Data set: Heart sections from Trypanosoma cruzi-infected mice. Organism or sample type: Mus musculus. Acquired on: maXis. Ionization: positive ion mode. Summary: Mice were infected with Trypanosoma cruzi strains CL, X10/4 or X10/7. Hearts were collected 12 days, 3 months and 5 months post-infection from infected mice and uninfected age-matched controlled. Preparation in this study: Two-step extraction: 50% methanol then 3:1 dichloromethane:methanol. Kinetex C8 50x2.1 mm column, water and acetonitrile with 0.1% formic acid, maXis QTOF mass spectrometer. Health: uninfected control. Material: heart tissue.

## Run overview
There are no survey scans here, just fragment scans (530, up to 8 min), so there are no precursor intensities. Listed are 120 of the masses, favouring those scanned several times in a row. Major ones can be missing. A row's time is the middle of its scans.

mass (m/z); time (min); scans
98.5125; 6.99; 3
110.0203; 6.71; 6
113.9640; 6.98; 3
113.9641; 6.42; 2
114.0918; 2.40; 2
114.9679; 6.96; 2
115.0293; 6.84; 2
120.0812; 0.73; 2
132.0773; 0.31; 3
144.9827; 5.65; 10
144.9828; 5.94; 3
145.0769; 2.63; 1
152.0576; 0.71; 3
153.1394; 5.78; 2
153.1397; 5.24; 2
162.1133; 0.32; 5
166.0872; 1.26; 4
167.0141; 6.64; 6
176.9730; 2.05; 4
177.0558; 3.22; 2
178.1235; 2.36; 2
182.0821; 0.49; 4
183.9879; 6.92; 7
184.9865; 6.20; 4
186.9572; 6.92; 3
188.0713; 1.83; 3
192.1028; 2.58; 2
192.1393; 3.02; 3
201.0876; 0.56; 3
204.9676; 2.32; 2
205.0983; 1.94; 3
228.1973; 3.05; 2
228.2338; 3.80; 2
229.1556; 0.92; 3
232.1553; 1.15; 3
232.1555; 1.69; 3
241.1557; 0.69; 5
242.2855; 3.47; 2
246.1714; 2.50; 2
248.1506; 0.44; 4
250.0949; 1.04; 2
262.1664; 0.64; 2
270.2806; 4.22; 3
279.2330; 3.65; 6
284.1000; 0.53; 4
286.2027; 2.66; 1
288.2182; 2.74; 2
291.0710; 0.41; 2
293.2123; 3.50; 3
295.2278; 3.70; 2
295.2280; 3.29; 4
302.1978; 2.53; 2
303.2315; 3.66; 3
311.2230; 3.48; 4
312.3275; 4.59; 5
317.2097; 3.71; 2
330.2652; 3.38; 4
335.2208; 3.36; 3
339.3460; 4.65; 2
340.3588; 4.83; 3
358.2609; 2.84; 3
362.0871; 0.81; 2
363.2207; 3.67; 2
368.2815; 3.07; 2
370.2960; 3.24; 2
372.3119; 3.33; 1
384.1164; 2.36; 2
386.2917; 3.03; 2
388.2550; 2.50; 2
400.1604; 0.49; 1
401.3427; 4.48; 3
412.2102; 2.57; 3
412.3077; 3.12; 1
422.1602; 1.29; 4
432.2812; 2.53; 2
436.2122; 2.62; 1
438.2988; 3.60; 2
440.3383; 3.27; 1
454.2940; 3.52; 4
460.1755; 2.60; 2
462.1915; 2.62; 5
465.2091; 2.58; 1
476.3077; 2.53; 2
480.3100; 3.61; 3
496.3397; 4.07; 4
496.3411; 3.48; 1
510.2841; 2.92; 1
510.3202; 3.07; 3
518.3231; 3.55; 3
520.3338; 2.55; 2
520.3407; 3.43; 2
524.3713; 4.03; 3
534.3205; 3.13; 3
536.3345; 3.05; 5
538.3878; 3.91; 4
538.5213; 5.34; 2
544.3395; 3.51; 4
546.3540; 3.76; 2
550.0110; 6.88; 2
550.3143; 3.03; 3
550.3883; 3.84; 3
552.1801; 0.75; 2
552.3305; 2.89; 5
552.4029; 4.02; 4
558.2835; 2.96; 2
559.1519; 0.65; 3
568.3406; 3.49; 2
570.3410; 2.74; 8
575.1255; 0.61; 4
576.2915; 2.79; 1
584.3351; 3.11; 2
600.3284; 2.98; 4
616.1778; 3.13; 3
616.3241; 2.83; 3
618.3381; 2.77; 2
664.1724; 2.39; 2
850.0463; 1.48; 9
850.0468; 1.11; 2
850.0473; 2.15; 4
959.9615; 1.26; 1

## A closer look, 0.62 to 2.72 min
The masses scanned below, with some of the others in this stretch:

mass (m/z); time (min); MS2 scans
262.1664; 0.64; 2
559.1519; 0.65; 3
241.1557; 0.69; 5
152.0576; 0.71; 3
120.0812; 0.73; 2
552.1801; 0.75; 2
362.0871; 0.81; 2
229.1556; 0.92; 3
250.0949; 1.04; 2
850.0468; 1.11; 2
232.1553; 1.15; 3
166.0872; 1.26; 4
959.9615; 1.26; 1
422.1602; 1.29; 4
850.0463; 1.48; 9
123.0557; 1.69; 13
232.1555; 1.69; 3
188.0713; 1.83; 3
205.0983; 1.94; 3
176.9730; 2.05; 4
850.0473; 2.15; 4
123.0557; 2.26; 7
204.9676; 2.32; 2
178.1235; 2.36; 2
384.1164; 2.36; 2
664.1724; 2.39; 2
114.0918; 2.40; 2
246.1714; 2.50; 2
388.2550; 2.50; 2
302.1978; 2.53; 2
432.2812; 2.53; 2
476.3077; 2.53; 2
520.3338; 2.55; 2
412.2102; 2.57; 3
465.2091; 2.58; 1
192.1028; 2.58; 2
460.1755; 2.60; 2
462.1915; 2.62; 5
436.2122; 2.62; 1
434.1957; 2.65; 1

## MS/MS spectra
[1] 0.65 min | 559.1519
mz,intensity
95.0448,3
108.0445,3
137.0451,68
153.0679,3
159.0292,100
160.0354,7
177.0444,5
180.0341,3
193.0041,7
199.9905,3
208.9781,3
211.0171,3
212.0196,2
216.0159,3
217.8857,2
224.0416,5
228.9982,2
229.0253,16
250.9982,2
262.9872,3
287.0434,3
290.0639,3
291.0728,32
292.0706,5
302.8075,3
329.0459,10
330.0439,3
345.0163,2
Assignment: The ion is C20H24N8NaO10+. Estimated probability 0.99. Likely class: Purine nucleosides.

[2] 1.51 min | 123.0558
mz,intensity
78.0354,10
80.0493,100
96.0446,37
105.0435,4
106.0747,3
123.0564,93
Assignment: Best structure, with high confidence: Nicotinamide, NC(=O)c1cccnc1 (C6H6N2O, [M+H]+). Estimated probability 0.90. Likely class: Pyridines and derivatives.
Assigned peaks: m/z 80.0493 C5H6N+ loss of HNCO; m/z 96.0446 C5H6NO+ loss of HCN; m/z 123.0564 C6H7N2O+ (precursor)
Ranked candidates for C6H6N2O [M+H]+: Nicotinamide, NC(=O)c1cccnc1 90%; none of these 10%

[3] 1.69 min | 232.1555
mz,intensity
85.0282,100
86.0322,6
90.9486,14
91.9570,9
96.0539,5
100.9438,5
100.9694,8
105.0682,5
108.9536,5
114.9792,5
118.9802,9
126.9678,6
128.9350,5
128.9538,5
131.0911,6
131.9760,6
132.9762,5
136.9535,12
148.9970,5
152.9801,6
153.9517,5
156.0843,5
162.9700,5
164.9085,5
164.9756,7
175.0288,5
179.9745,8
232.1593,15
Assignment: The ion is C11H22NO4+. Estimated probability 0.97.
Assigned peaks: m/z 85.0282 C4H5O2+

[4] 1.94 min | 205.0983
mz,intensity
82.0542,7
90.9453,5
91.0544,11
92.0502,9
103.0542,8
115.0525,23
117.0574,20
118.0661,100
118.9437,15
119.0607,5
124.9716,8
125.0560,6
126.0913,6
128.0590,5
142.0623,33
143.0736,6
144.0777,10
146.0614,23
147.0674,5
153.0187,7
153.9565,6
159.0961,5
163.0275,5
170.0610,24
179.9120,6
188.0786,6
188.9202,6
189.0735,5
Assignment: Likely formula C11H12N2O2 ([M+H]+, ion C11H13N2O2+). Estimated probability 0.90.
Assigned peaks: m/z 91.0544 C7H7+; m/z 92.0502 C6H6N+; m/z 103.0542 C8H7+; m/z 117.0574 C8H7N+•; m/z 118.0661 C8H8N+ loss of C3H5NO2; m/z 146.0614 C9H8NO+ loss of C2H5NO; m/z 170.0610 C11H8NO+ loss of H2O + NH3
Ranked candidates for C11H12N2O2 [M+H]+: Tryptophan, NC(Cc1c[nH]c2ccccc12)C(=O)O 28%; none of these 72%

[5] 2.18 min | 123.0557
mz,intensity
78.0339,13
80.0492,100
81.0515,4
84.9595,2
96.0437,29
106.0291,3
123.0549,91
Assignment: Best structure, with high confidence: Nicotinamide, NC(=O)c1cccnc1 (C6H6N2O, [M+H]+). Estimated probability 0.90. Likely class: Pyridines and derivatives.
Assigned peaks: m/z 78.0339 C5H4N+ loss of CH3NO; m/z 80.0492 C5H6N+ loss of HNCO; m/z 96.0437 C5H6NO+ loss of HCN; m/z 123.0549 C6H7N2O+ (precursor)
Ranked candidates for C6H6N2O [M+H]+: Nicotinamide, NC(=O)c1cccnc1 90%; none of these 10%

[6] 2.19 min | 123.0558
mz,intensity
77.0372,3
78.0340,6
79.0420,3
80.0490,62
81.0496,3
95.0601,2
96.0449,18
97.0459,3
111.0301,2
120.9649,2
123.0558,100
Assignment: Best structure, with high confidence: Nicotinamide, NC(=O)c1cccnc1 (C6H6N2O, [M+H]+). Estimated probability 0.90. Likely class: Pyridines and derivatives.
Assigned peaks: m/z 78.0340 C5H4N+ loss of CH3NO; m/z 80.0490 C5H6N+ loss of HNCO; m/z 96.0449 C5H6NO+ loss of HCN; m/z 123.0558 C6H7N2O+ (precursor)
Ranked candidates for C6H6N2O [M+H]+: Nicotinamide, NC(=O)c1cccnc1 90%; none of these 10%

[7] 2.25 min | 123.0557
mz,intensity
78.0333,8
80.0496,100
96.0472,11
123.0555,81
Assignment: The ion is C6H7N2O+. Estimated probability 1.00. Likely class: Pyridines and derivatives. Possibly formed in the source.
Assigned peaks: m/z 78.0333 C5H4N+ loss of CH3NO; m/z 80.0496 C5H6N+ loss of HNCO; m/z 123.0555 C6H7N2O+ (precursor)

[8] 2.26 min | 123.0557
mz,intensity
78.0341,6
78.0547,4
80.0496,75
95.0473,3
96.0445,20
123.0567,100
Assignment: The ion is C6H7N2O+. Estimated probability 1.00. Likely class: Pyridines and derivatives. Possibly formed in the source.
Assigned peaks: m/z 78.0341 C5H4N+ loss of CH3NO; m/z 80.0496 C5H6N+ loss of HNCO; m/z 96.0445 C5H6NO+ loss of HCN; m/z 123.0567 C6H7N2O+ (precursor)

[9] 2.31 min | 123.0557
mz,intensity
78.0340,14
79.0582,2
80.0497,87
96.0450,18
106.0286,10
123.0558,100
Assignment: The ion is C6H7N2O+. Estimated probability 1.00. Likely class: Pyridines and derivatives. Possibly formed in the source.
Assigned peaks: m/z 78.0340 C5H4N+ loss of CH3NO; m/z 80.0497 C5H6N+ loss of HNCO; m/z 96.0450 C5H6NO+ loss of HCN; m/z 106.0286 C6H4NO+ loss of NH3; m/z 123.0558 C6H7N2O+ (precursor)

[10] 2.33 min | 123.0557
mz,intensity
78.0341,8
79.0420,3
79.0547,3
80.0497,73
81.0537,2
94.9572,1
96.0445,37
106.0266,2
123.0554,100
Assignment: The ion is C6H7N2O+. Estimated probability 1.00. Likely class: Pyridines and derivatives. Possibly formed in the source.
Assigned peaks: m/z 78.0341 C5H4N+ loss of CH3NO; m/z 80.0497 C5H6N+ loss of HNCO; m/z 96.0445 C5H6NO+ loss of HCN; m/z 123.0554 C6H7N2O+ (precursor)

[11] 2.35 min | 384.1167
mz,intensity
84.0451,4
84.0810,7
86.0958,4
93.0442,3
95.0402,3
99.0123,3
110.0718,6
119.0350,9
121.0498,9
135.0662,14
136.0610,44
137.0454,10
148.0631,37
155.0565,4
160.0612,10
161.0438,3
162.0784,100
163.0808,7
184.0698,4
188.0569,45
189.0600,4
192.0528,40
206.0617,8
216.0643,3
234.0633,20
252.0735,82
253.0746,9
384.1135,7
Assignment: [M+H]+ of C14H17N5O8. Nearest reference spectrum S-N6-succinyladenosine, O=C(O)CC(Nc1ncnc2c1ncn2C1OC(CO)C(O)C1O)C(=O)O; the fit is partial, so an isomer is as likely. Belongs to Nucleosides, nucleotides, and analogues / Purine nucleosides.
Assigned peaks: m/z 121.0498 C4H9O4+; m/z 148.0631 C6H6N5+; m/z 162.0784 C7H8N5+; m/z 192.0528 C7H6N5O2+; m/z 234.0633 C9H8N5O3+; m/z 252.0735 C9H10N5O4+; m/z 384.1135 C14H18N5O8+ (precursor)

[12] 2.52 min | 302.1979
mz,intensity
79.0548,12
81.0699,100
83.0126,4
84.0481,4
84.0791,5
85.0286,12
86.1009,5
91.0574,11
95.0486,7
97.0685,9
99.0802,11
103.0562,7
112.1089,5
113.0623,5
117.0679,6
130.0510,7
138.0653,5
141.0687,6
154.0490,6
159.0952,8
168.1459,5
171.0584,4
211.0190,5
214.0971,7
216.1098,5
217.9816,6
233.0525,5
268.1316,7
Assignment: The ion is C15H28NO5+. Estimated probability 0.92.
Assigned peaks: m/z 79.0548 C6H7+; m/z 81.0699 C6H9+; m/z 83.0126 C4H3O2+; m/z 85.0286 C4H5O2+; m/z 95.0486 C6H7O+; m/z 99.0802 C6H11O+; m/z 130.0510 C5H8NO3+; m/z 154.0490 C7H8NO3+

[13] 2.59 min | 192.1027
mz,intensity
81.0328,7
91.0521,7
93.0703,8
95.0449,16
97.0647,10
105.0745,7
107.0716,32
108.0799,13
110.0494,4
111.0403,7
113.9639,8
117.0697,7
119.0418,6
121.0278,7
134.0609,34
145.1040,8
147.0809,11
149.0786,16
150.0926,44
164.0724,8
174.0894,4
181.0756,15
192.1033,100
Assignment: The ion is C11H14NO2+. Estimated probability 1.00.
Assigned peaks: m/z 81.0328 C5H5O+; m/z 93.0703 C7H9+ loss of C4H5NO2; m/z 97.0647 C6H9O+ loss of C5H5NO; m/z 108.0799 C7H10N+ loss of C4H4O2; m/z 117.0697 C9H9+ loss of C2H5NO2; m/z 121.0278 C7H5O2+ loss of C4H9N; m/z 134.0609 C8H8NO+ loss of C3H6O; m/z 147.0809 C10H11O+ loss of CH3NO; m/z 150.0926 C9H12NO+ loss of C2H2O; m/z 192.1033 C11H14NO2+ (precursor)

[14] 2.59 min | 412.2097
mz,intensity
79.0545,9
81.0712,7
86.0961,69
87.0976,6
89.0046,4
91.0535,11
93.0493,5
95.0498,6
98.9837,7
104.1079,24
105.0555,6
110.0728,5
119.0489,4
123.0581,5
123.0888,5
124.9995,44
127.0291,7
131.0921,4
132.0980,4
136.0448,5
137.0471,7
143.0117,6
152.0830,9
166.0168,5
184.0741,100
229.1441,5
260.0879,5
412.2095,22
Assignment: A weak lead: LPC 9:1;O, C17H34NO8P, [M+H]+. Estimated probability 0.85.
Assigned peaks: m/z 79.0545 C6H7+; m/z 81.0712 C6H9+; m/z 86.0961 C5H12N+; m/z 91.0535 C7H7+; m/z 95.0498 C6H7O+; m/z 98.9837 H4O4P+; m/z 104.1079 C5H14NO+; m/z 105.0555 C4H9O3+; m/z 119.0489 C8H7O+; m/z 124.9995 C2H6O4P+; m/z 143.0117 C2H8O5P+; m/z 184.0741 C5H15NO4P+; m/z 229.1441 C12H21O4+; m/z 260.0879 C7H19NO7P+; m/z 412.2095 C17H35NO8P+ (precursor)

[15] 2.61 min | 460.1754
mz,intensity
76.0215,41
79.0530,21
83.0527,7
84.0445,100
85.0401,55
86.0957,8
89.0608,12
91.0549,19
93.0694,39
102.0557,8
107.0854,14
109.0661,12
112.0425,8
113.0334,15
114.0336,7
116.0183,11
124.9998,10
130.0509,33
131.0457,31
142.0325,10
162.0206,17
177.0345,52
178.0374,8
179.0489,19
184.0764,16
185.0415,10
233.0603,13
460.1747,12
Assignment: Tentative composition C19H30N3O8S+. Estimated probability 0.61.
Assigned peaks: m/z 76.0215 C2H6NS+; m/z 84.0445 C4H6NO+; m/z 85.0401 C3H5N2O+; m/z 86.0957 C5H12N+; m/z 89.0608 C4H9O2+; m/z 91.0549 C7H7+; m/z 93.0694 C7H9+; m/z 102.0557 C4H8NO2+; m/z 107.0854 C8H11+; m/z 109.0661 C7H9O+; m/z 130.0509 C5H8NO3+; m/z 131.0457 C4H7N2O3+; m/z 142.0325 C6H8NOS+; m/z 460.1747 C19H30N3O8S+ (precursor)
Ranked candidates for C19H29N3O8S [M+H]+: CCC=CC=CC(CC(=O)O)SCC(NC(=O)CCC(N)C(=O)O)C(=O)NCC(=O)O (in silico) 10%; none of these 90%

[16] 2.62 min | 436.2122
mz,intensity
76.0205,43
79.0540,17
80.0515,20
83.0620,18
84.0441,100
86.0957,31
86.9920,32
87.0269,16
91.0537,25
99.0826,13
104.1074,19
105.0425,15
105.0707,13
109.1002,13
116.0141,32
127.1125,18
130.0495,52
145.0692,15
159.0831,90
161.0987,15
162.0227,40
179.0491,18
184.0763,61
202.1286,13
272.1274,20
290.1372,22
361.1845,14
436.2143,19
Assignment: Small ions: 105.0707 C8H9+, 104.1074 C5H14NO+, 86.0957 C5H12N+, 79.0540 C6H7+. Often a marker: 104.1074 (choline); isomers are possible. Candidate ion formulas, none certain: C18H34N3O7S+, score 0.09. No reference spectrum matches.

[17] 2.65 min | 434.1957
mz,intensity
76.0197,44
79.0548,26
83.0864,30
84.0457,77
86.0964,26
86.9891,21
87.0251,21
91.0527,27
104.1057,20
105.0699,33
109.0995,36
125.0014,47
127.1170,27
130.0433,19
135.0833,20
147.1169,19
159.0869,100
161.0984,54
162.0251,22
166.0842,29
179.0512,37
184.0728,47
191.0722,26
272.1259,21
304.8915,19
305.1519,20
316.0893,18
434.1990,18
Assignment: Precursor loses C5H7NO3 to 305.1519. Small ions: 147.1169 C11H15+, 105.0699 C8H9+, 86.0964 C5H12N+, 84.0457 C4H6NO+, 83.0864 C6H11+, 79.0548 C6H7+. Often a marker: 84.0457 (glutamate or glutamine fragment); isomers are possible. No formula scored well. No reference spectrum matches.

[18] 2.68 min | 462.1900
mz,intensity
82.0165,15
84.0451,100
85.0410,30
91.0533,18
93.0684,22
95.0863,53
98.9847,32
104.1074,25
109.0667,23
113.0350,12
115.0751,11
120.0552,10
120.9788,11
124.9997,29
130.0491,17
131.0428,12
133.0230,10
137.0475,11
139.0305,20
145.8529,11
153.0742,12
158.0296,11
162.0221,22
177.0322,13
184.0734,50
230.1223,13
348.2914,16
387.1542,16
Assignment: Small ions: 104.1074 C5H14NO+, 95.0863 C7H11+, 85.0410 C3H5N2O+, 84.0451 C4H6NO+. Often a marker: 104.1074 (choline), 84.0451 (glutamate or glutamine fragment); isomers are possible. No formula scored well. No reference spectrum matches.

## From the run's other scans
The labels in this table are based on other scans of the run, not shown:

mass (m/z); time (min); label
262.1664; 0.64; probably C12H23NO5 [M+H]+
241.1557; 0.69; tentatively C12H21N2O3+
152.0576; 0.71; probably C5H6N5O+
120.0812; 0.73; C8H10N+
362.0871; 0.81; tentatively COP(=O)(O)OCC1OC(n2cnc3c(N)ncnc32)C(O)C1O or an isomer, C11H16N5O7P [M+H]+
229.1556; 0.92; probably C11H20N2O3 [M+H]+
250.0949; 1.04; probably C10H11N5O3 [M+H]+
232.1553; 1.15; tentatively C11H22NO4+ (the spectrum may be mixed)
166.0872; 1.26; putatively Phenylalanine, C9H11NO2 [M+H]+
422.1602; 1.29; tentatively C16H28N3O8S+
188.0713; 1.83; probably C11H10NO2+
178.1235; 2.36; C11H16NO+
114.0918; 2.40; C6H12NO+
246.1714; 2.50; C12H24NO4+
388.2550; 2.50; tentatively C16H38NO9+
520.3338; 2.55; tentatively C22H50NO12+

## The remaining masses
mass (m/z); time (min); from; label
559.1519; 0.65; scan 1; C20H24N8NaO10+
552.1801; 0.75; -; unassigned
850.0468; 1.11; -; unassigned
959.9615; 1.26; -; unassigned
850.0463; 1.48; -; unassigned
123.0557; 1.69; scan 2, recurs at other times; Nicotinamide, C6H6N2O [M+H]+ (perhaps background, or a peak's tail)
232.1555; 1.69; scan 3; C11H22NO4+
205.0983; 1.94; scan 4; probably C11H12N2O2 [M+H]+
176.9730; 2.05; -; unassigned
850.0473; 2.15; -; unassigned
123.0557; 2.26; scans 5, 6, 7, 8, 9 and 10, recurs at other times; Nicotinamide, C6H6N2O [M+H]+ (perhaps background, or a peak's tail)
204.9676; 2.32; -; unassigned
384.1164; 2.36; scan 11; tentatively S-N6-succinyladenosine or an isomer, C14H17N5O8 [M+H]+
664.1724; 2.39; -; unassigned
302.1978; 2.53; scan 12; C15H28NO5+
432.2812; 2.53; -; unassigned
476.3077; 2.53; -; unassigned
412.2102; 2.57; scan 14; tentatively LPC 9:1;O, C17H34NO8P [M+H]+
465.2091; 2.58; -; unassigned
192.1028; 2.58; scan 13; C11H14NO2+
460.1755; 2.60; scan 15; tentatively C19H30N3O8S+
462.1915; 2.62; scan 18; unassigned
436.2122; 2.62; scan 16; unassigned
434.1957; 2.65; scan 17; unassigned